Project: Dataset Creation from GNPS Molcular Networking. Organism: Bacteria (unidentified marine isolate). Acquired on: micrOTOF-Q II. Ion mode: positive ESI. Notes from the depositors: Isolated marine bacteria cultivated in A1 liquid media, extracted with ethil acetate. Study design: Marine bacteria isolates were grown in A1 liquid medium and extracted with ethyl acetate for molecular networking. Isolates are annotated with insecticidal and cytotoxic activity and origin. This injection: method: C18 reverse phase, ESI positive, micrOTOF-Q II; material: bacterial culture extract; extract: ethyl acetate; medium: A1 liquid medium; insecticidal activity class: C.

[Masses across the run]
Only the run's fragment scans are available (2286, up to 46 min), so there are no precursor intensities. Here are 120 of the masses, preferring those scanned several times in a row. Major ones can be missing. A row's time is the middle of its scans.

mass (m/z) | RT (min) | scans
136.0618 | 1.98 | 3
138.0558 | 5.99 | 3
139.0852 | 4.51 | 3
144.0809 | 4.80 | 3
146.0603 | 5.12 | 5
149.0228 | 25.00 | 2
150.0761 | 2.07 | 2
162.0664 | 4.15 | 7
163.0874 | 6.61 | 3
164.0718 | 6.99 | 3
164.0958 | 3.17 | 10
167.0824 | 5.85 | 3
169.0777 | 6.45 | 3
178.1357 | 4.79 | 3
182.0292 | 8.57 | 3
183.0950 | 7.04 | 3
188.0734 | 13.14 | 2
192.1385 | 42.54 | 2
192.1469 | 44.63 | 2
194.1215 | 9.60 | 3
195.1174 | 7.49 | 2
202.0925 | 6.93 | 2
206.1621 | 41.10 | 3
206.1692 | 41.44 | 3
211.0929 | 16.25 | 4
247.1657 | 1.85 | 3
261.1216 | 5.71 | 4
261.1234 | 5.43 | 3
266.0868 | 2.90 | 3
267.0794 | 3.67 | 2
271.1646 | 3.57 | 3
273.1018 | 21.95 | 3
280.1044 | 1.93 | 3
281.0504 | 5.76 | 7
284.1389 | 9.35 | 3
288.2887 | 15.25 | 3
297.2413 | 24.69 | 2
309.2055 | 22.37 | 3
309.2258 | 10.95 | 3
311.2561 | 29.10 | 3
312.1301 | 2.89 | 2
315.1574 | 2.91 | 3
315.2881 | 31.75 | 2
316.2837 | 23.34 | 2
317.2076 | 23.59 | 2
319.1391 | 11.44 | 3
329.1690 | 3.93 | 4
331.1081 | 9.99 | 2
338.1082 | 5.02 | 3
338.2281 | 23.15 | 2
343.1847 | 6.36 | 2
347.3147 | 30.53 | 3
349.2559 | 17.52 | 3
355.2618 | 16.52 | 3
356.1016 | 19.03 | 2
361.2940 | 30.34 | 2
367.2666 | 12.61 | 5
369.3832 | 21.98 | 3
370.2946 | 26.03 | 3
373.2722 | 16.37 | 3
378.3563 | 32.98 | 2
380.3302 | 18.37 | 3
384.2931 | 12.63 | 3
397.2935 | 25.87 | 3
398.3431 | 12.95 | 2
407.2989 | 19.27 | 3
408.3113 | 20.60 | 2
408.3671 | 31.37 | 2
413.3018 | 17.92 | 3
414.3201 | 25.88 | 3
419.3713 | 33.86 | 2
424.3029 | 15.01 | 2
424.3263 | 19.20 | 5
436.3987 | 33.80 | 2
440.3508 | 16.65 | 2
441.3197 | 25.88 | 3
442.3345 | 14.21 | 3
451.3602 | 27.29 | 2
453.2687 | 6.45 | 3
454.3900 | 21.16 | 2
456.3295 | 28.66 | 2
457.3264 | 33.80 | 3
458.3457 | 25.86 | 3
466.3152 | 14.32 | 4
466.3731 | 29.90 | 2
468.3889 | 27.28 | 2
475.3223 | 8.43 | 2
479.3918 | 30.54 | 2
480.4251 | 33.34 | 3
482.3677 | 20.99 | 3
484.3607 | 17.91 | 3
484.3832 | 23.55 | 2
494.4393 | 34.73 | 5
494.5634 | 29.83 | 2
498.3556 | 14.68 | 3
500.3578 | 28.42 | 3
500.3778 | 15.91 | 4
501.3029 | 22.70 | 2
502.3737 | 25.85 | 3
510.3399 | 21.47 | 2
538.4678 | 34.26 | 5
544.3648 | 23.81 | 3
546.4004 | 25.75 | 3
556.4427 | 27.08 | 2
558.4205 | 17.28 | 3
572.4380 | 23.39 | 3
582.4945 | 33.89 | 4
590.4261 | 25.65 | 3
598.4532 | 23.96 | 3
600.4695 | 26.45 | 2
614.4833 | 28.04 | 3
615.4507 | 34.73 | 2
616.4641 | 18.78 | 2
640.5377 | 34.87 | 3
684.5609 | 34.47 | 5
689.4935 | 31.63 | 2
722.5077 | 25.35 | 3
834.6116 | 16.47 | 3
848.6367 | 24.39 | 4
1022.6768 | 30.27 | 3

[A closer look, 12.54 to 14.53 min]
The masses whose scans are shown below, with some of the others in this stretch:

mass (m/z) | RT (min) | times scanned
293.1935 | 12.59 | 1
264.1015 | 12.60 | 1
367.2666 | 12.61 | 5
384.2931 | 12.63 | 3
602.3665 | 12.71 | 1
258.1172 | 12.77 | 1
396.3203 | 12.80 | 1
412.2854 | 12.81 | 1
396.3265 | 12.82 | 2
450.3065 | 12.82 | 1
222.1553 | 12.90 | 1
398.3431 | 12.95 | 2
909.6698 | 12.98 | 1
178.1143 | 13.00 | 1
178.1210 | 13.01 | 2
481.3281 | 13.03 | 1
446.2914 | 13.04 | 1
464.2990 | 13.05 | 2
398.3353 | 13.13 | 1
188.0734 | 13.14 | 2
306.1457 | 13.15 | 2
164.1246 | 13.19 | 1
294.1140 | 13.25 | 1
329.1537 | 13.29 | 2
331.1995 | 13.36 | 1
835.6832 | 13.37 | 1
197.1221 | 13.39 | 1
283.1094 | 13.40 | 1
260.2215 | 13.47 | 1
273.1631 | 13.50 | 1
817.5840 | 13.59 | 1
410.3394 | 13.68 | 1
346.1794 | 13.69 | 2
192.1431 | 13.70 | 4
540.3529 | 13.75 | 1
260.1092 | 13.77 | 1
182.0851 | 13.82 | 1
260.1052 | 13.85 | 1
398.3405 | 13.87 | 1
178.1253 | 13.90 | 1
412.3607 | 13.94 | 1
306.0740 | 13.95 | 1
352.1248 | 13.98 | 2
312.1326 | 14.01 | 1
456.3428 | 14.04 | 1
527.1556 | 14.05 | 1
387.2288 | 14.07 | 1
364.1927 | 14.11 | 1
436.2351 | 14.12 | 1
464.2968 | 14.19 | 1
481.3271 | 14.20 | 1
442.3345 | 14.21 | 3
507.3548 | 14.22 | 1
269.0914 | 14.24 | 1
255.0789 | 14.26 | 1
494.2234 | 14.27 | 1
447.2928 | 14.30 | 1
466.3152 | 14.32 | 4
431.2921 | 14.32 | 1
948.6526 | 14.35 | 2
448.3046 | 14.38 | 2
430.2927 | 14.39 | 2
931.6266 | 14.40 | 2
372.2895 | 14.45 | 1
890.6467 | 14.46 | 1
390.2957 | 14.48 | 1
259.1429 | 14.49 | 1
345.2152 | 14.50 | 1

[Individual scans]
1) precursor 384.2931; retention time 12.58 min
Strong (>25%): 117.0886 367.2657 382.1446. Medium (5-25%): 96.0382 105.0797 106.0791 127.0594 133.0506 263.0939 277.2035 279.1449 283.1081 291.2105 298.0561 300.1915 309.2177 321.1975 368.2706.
Mass differences fit NH3 to 367.2657. Formula: undetermined. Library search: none.

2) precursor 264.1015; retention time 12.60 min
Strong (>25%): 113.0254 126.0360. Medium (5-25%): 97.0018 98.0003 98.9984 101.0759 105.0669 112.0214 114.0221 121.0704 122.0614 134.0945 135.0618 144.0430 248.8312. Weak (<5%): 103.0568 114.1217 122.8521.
Formula candidates: C9H18N3O4S+, score 0.10. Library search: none.

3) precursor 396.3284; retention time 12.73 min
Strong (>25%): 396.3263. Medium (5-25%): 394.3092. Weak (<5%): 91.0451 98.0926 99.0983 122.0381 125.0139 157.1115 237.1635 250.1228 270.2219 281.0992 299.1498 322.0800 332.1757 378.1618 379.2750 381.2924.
Tentative composition C27H42NO+. A better scan would help confirm this.

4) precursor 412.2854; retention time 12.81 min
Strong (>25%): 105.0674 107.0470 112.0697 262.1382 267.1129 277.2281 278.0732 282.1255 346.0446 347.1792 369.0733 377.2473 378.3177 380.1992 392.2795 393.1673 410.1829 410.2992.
Mass differences fit HF to 392.2795, H2O + NH3 to 377.2473. Formula: undetermined. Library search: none.

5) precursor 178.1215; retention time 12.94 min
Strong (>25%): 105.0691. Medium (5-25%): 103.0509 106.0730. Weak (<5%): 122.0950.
Composition C11H16NO+; not identified further. A better scan would help confirm this. (p = 0.93).
Peaks:
  105.0691 = C8H9+

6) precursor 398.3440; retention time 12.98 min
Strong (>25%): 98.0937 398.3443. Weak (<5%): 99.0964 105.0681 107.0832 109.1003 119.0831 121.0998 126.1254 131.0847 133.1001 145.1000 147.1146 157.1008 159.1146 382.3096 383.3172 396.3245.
Composition C27H44NO+; not identified further.

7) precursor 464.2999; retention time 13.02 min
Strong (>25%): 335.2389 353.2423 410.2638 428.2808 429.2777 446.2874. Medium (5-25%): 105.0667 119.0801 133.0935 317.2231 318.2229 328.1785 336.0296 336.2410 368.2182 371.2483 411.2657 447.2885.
Ion C26H42NO6+, likely [M+H]+ of C26H41NO6; structure open. (p = 0.89).
Peaks:
  446.2874 = C26H40NO5+
  428.2808 = C26H38NO4+
  368.2182 = C23H30NO3+
  353.2423 = C24H33O2+
  317.2231 = C24H29+
Ranked candidates for C26H41NO6 [M+H]+:
  7-oxo-glycodeoxycholate, CC(CCC(=O)NCC(=O)O)C1CCC2C3C(=O)CC4CC(O)CCC4(C)C3CC(O)C12C, p=0.26
  something else, p=0.74

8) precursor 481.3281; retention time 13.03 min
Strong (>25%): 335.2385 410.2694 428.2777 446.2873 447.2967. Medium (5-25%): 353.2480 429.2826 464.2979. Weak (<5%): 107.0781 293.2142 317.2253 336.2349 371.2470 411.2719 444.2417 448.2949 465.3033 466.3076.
Elutes with scan 7, and together they fit one molecule, C26H41NO6, as [M+H]+ there and [M+NH4]+ here. So this ion is probably C26H45N2O6+.
Peaks:
  464.2979 = C26H42NO6+
  446.2873 = C26H40NO5+
  428.2777 = C26H38NO4+
  410.2694 = C26H36NO3+
  353.2480 = C24H33O2+
  336.2349 = C16H34NO6+
  317.2253 = C24H29+
Ranked candidates for C26H41NO6 [M+NH4]+:
  7-oxo-glycodeoxycholate, CC(CCC(=O)NCC(=O)O)C1CCC2C3C(=O)CC4CC(O)CCC4(C)C3CC(O)C12C, p=0.24
  something else, p=0.76

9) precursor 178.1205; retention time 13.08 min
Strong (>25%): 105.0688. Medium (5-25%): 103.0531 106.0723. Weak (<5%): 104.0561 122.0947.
Composition C11H16NO+; not identified further. (p = 1.00).
Peaks:
  105.0688 = C8H9+
  103.0531 = C8H7+

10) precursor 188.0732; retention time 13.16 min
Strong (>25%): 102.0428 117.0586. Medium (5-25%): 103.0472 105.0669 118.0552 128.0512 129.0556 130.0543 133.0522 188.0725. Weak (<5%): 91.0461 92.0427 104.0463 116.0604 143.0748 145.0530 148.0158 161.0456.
Tentative composition C11H10NO2+. A better scan would help confirm this. Some main peaks are unassigned, so the spectrum may be mixed.

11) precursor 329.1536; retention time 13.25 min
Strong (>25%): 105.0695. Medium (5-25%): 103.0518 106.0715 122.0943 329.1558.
Formula candidates: C15H25N2O4S+, score 0.12. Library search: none.

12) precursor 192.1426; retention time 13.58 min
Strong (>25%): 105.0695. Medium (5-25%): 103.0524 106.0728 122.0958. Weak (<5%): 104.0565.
Formula candidates: C9H22NOS+, score 0.32. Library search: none.

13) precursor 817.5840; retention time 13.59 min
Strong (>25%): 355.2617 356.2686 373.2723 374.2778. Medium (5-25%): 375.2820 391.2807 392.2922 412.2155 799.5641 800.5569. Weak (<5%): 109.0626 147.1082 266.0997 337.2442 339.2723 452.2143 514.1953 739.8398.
Composition C48H81O10+; not identified further. (p = 1.00).
Peaks:
  799.5641 = C48H79O9+
  391.2807 = C24H39O4+
  373.2723 = C24H37O3+
  355.2617 = C24H35O2+
  109.0626 = C7H9O+

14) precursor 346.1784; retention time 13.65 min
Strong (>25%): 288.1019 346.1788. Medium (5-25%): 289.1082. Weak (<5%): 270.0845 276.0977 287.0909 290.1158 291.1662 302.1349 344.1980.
Tentative composition C23H24NO2+. (p = 0.71).
Peaks:
  346.1788 = C23H24NO2+ (precursor)
  288.1019 = C19H14NO2+

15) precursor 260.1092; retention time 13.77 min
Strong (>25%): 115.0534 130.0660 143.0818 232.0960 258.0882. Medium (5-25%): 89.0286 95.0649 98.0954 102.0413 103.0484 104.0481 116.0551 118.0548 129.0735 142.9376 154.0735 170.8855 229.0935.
Low-mass fragments fit 103.0484 C3H7N2O2+, 98.0954 C6H12N+. Formula: undetermined. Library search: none.

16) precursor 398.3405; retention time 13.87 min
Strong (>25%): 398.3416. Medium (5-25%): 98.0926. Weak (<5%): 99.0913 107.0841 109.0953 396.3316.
Tentative composition C27H44NO+. A better scan would help confirm this.

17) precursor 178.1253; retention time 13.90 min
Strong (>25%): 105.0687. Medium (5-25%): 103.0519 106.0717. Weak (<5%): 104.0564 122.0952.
Tentative composition C11H16NO+. (p = 0.85).
Peaks:
  105.0687 = C8H9+
  103.0519 = C8H7+

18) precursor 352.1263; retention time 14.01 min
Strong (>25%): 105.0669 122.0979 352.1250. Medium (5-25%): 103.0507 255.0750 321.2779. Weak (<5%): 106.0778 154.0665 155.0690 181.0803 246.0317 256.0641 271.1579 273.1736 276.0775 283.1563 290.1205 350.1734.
Formula candidates: C12H23N3O7P+, score 0.09. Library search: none.

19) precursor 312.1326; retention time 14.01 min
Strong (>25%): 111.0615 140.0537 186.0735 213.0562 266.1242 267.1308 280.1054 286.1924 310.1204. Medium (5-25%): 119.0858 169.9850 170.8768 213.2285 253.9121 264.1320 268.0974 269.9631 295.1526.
Mass differences fit CH4O to 280.1054, CH2O2 to 266.1242. Formula candidates: C15H20F2N3S+, score 0.47. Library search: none.

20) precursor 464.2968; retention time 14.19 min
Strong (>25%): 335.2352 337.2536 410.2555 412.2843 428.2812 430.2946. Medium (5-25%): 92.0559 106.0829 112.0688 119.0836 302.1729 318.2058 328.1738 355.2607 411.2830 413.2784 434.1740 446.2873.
Mass differences fit H2O to 446.2873. Formula: undetermined. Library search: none.

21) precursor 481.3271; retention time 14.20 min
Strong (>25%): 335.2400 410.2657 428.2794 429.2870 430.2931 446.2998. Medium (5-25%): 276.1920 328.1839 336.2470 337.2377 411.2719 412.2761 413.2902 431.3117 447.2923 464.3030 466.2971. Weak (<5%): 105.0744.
Formula candidates: C26H45N2O6+, score 0.82. The first would be C26H41NO6 as [M+NH4]+. Assuming C26H45N2O6+: peaks explained: 464.3030 C26H42NO6+, 431.3117 C22H43N2O6+, 428.2794 C26H38NO4+, 413.2902 C23H41O6+, 410.2657 C26H36NO3+, 337.2377 C20H33O4+, 335.2400 C17H35O6+. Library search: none.

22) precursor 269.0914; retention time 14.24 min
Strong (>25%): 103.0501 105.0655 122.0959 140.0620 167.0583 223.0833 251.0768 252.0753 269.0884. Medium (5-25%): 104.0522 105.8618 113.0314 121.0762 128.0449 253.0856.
Composition C15H13N2O3+; not identified further. A better scan would help confirm this.

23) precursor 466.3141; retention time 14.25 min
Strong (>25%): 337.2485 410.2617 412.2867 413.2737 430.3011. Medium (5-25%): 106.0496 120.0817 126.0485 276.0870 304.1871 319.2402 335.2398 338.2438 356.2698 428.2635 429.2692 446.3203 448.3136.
Tentative composition C26H44NO6+. (p = 0.83).
Peaks:
  412.2867 = C26H38NO3+
  337.2485 = C24H33O+
  335.2398 = C17H35O6+
  319.2402 = C24H31+
  304.1871 = C18H26NO3+
  120.0817 = C8H10N+
  106.0496 = C3H8NO3+
Ranked candidates for C26H43NO6 [M+H]+:
  CC(CCC(=O)NCC(=O)O)C1CCC2C3(O)CCC4CC(O)CCC4(C)C3CC(O)C12C, p=0.04
  glycocholic acid, CC(CCC(=O)NCC(=O)O)C1CCC2C3C(O)CC4CC(O)CCC4(C)C3CC(O)C12C, p=0.03
  glycohyocholic acid, CC(CCC(=O)NCC(=O)O)C1CCC2C3C(O)C(O)C4CC(O)CCC4(C)C3CCC12C, p=0.03
  something else, p=0.90

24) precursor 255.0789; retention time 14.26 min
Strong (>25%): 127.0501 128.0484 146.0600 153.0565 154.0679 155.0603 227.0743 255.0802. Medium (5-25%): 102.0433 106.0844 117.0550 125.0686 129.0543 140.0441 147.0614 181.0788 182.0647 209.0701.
Mass differences fit CH2O2 to 209.0701, C2H2O3 to 181.0788. Formula candidates: C11H15N2O3S+, score 0.72. The first would be C11H14N2O3S as [M+H]+. Assuming C11H15N2O3S+: peaks explained: 182.0647 C9H12NOS+, 181.0788 C9H13N2S+, 155.0603 C10H7N2+, 154.0679 C8H12NS+, 146.0600 C9H8NO+, 128.0484 C9H6N+, 127.0501 C5H7N2O2+, 125.0686 C6H9N2O+, 117.0550 C5H9O3+. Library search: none.

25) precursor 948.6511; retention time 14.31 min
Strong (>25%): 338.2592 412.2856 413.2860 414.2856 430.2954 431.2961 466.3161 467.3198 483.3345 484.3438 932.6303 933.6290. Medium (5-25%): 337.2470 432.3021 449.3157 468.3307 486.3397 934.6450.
[2M+NH4]+ of C26H43NO6; best candidate, uncertain: glycocholic acid, CC(CCC(=O)NCC(=O)O)C1CCC2C3C(O)CC4CC(O)CCC4(C)C3CC(O)C12C. This ion alone may not settle the call. (p = 0.54).
Peaks:
  430.2954 = C26H40NO4+
  338.2592 = C22H32N3+

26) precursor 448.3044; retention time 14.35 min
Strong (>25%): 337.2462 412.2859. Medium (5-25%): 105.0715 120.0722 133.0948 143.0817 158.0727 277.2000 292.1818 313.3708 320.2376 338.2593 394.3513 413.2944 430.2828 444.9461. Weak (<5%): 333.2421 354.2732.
Appears at about the same time as scan 25, and the two masses fit one molecule, C26H43NO6, as [2M+NH4]+ there and [M+H-H2O]+ here. That would make the ion C26H42NO5+.
Peaks:
  412.2859 = C26H38NO3+
  333.2421 = C21H33O3+
  320.2376 = C23H30N+
  277.2000 = C14H29O5+

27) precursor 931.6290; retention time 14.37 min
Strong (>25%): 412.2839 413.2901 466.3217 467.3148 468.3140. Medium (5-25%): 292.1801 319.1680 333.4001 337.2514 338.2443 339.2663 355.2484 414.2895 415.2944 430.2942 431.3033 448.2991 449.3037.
Comes out with scan 25, and the two masses fit one molecule, C26H43NO6, as [2M+NH4]+ there and [2M+H]+ here. The ion is then C52H87N2O12+.
Peaks:
  430.2942 = C26H40NO4+
  355.2484 = C20H35O5+
  338.2443 = C23H32NO+
  337.2514 = C24H33O+
  319.1680 = C22H23O2+

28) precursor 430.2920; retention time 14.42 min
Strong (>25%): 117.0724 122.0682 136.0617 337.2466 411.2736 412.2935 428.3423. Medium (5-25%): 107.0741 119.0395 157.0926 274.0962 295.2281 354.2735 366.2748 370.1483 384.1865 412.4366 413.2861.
Comes out with scan 25, and the two masses fit one molecule, C26H43NO6, as [2M+NH4]+ there and [M+H-2H2O]+ here. That would make the ion C26H40NO4+.

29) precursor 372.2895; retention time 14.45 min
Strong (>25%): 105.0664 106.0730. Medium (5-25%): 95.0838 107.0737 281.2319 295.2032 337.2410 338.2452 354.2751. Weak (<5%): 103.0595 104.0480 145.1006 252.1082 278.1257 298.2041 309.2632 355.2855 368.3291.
Tentative composition C24H38NO2+. Some main peaks are unassigned, so the spectrum may be mixed.

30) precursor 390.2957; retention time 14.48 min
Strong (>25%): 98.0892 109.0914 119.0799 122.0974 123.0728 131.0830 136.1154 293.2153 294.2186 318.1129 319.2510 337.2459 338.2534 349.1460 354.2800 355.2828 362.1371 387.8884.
Composition C24H40NO3+; not identified further. A better scan would help confirm this. Some main peaks are unassigned, so the spectrum may be mixed.

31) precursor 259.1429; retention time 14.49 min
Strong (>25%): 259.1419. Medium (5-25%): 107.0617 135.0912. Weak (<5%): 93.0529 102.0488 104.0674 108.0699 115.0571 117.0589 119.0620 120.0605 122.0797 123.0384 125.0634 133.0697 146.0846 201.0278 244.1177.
Low-mass fragments fit 122.0797 C4H12NO3+, 93.0529 C3H9O3+. Formula: undetermined. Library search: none.

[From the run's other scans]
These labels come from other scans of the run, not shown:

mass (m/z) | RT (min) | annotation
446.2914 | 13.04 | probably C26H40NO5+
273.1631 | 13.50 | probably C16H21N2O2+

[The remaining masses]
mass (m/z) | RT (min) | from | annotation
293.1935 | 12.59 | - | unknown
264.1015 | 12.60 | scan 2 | unknown
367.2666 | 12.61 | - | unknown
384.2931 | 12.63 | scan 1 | unknown
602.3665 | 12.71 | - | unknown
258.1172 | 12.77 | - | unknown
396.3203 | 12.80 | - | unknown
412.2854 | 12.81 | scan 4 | unknown
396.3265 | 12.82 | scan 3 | tentatively C27H42NO+
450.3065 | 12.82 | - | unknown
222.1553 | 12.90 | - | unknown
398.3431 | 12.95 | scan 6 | probably C27H44NO+
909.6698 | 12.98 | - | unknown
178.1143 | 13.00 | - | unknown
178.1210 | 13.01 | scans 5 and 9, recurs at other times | probably C11H16NO+ (perhaps background, or a peak's tail)
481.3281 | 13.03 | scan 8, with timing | probably [M+NH4]+ of the molecule that gives 464.2990 (C26H41NO6)
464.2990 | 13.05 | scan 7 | probably C26H41NO6 [M+H]+
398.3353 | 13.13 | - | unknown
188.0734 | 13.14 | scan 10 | tentatively C11H10NO2+ (the spectrum may be mixed)
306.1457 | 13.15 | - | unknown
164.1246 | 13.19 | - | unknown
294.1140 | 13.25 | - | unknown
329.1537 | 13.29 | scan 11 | unknown
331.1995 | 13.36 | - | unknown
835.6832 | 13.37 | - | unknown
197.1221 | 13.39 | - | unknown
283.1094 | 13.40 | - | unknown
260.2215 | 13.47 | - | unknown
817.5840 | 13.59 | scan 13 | C48H81O10+
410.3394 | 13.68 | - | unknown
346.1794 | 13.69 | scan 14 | tentatively C23H24NO2+
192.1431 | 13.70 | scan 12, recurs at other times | unknown (perhaps background, or a peak's tail)
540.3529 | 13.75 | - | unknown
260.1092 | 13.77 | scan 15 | unknown
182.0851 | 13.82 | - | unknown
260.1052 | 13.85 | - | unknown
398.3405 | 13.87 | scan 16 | tentatively C27H44NO+
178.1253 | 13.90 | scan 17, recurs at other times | tentatively C11H16NO+ (perhaps background, or a peak's tail)
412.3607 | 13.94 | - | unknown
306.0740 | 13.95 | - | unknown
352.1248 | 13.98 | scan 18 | unknown
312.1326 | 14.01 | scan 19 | unknown
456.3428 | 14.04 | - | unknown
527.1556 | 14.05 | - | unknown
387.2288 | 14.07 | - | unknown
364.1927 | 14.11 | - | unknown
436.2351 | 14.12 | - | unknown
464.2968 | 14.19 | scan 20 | unknown
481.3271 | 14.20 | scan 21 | unknown
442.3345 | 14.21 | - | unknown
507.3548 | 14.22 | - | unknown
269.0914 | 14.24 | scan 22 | probably C15H13N2O3+
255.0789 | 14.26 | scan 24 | unknown
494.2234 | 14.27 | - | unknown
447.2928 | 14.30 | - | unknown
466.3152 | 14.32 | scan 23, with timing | probably [M+H]+ of the molecule that gives 948.6526 (tentatively glycocholic acid)
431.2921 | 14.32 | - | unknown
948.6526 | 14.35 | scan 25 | tentatively glycocholic acid, C26H43NO6 [2M+NH4]+
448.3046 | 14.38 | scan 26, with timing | probably [M+H-H2O]+ of the molecule that gives 948.6526 (tentatively glycocholic acid)
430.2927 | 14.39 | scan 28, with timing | probably [M+H-2H2O]+ of the molecule that gives 948.6526 (tentatively glycocholic acid)
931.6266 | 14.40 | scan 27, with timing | probably [2M+H]+ of the molecule that gives 948.6526 (tentatively glycocholic acid)
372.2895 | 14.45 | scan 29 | tentatively C24H38NO2+ (the spectrum may be mixed)
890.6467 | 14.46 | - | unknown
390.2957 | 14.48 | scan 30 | probably C24H40NO3+ (the spectrum may be mixed)
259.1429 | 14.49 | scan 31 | unknown
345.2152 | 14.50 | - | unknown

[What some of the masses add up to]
- At 13.05 min, 2 masses probably come from one molecule, C26H41NO6: 464.2990 [M+H]+ and 481.3281 [M+NH4]+.
- At 14.35 min, 5 masses probably come from one molecule, tentatively glycocholic acid (C26H43NO6): 948.6526 [2M+NH4]+, 466.3152 [M+H]+, 448.3046 [M+H-H2O]+, 430.2927 [M+H-2H2O]+ and 931.6266 [2M+H]+.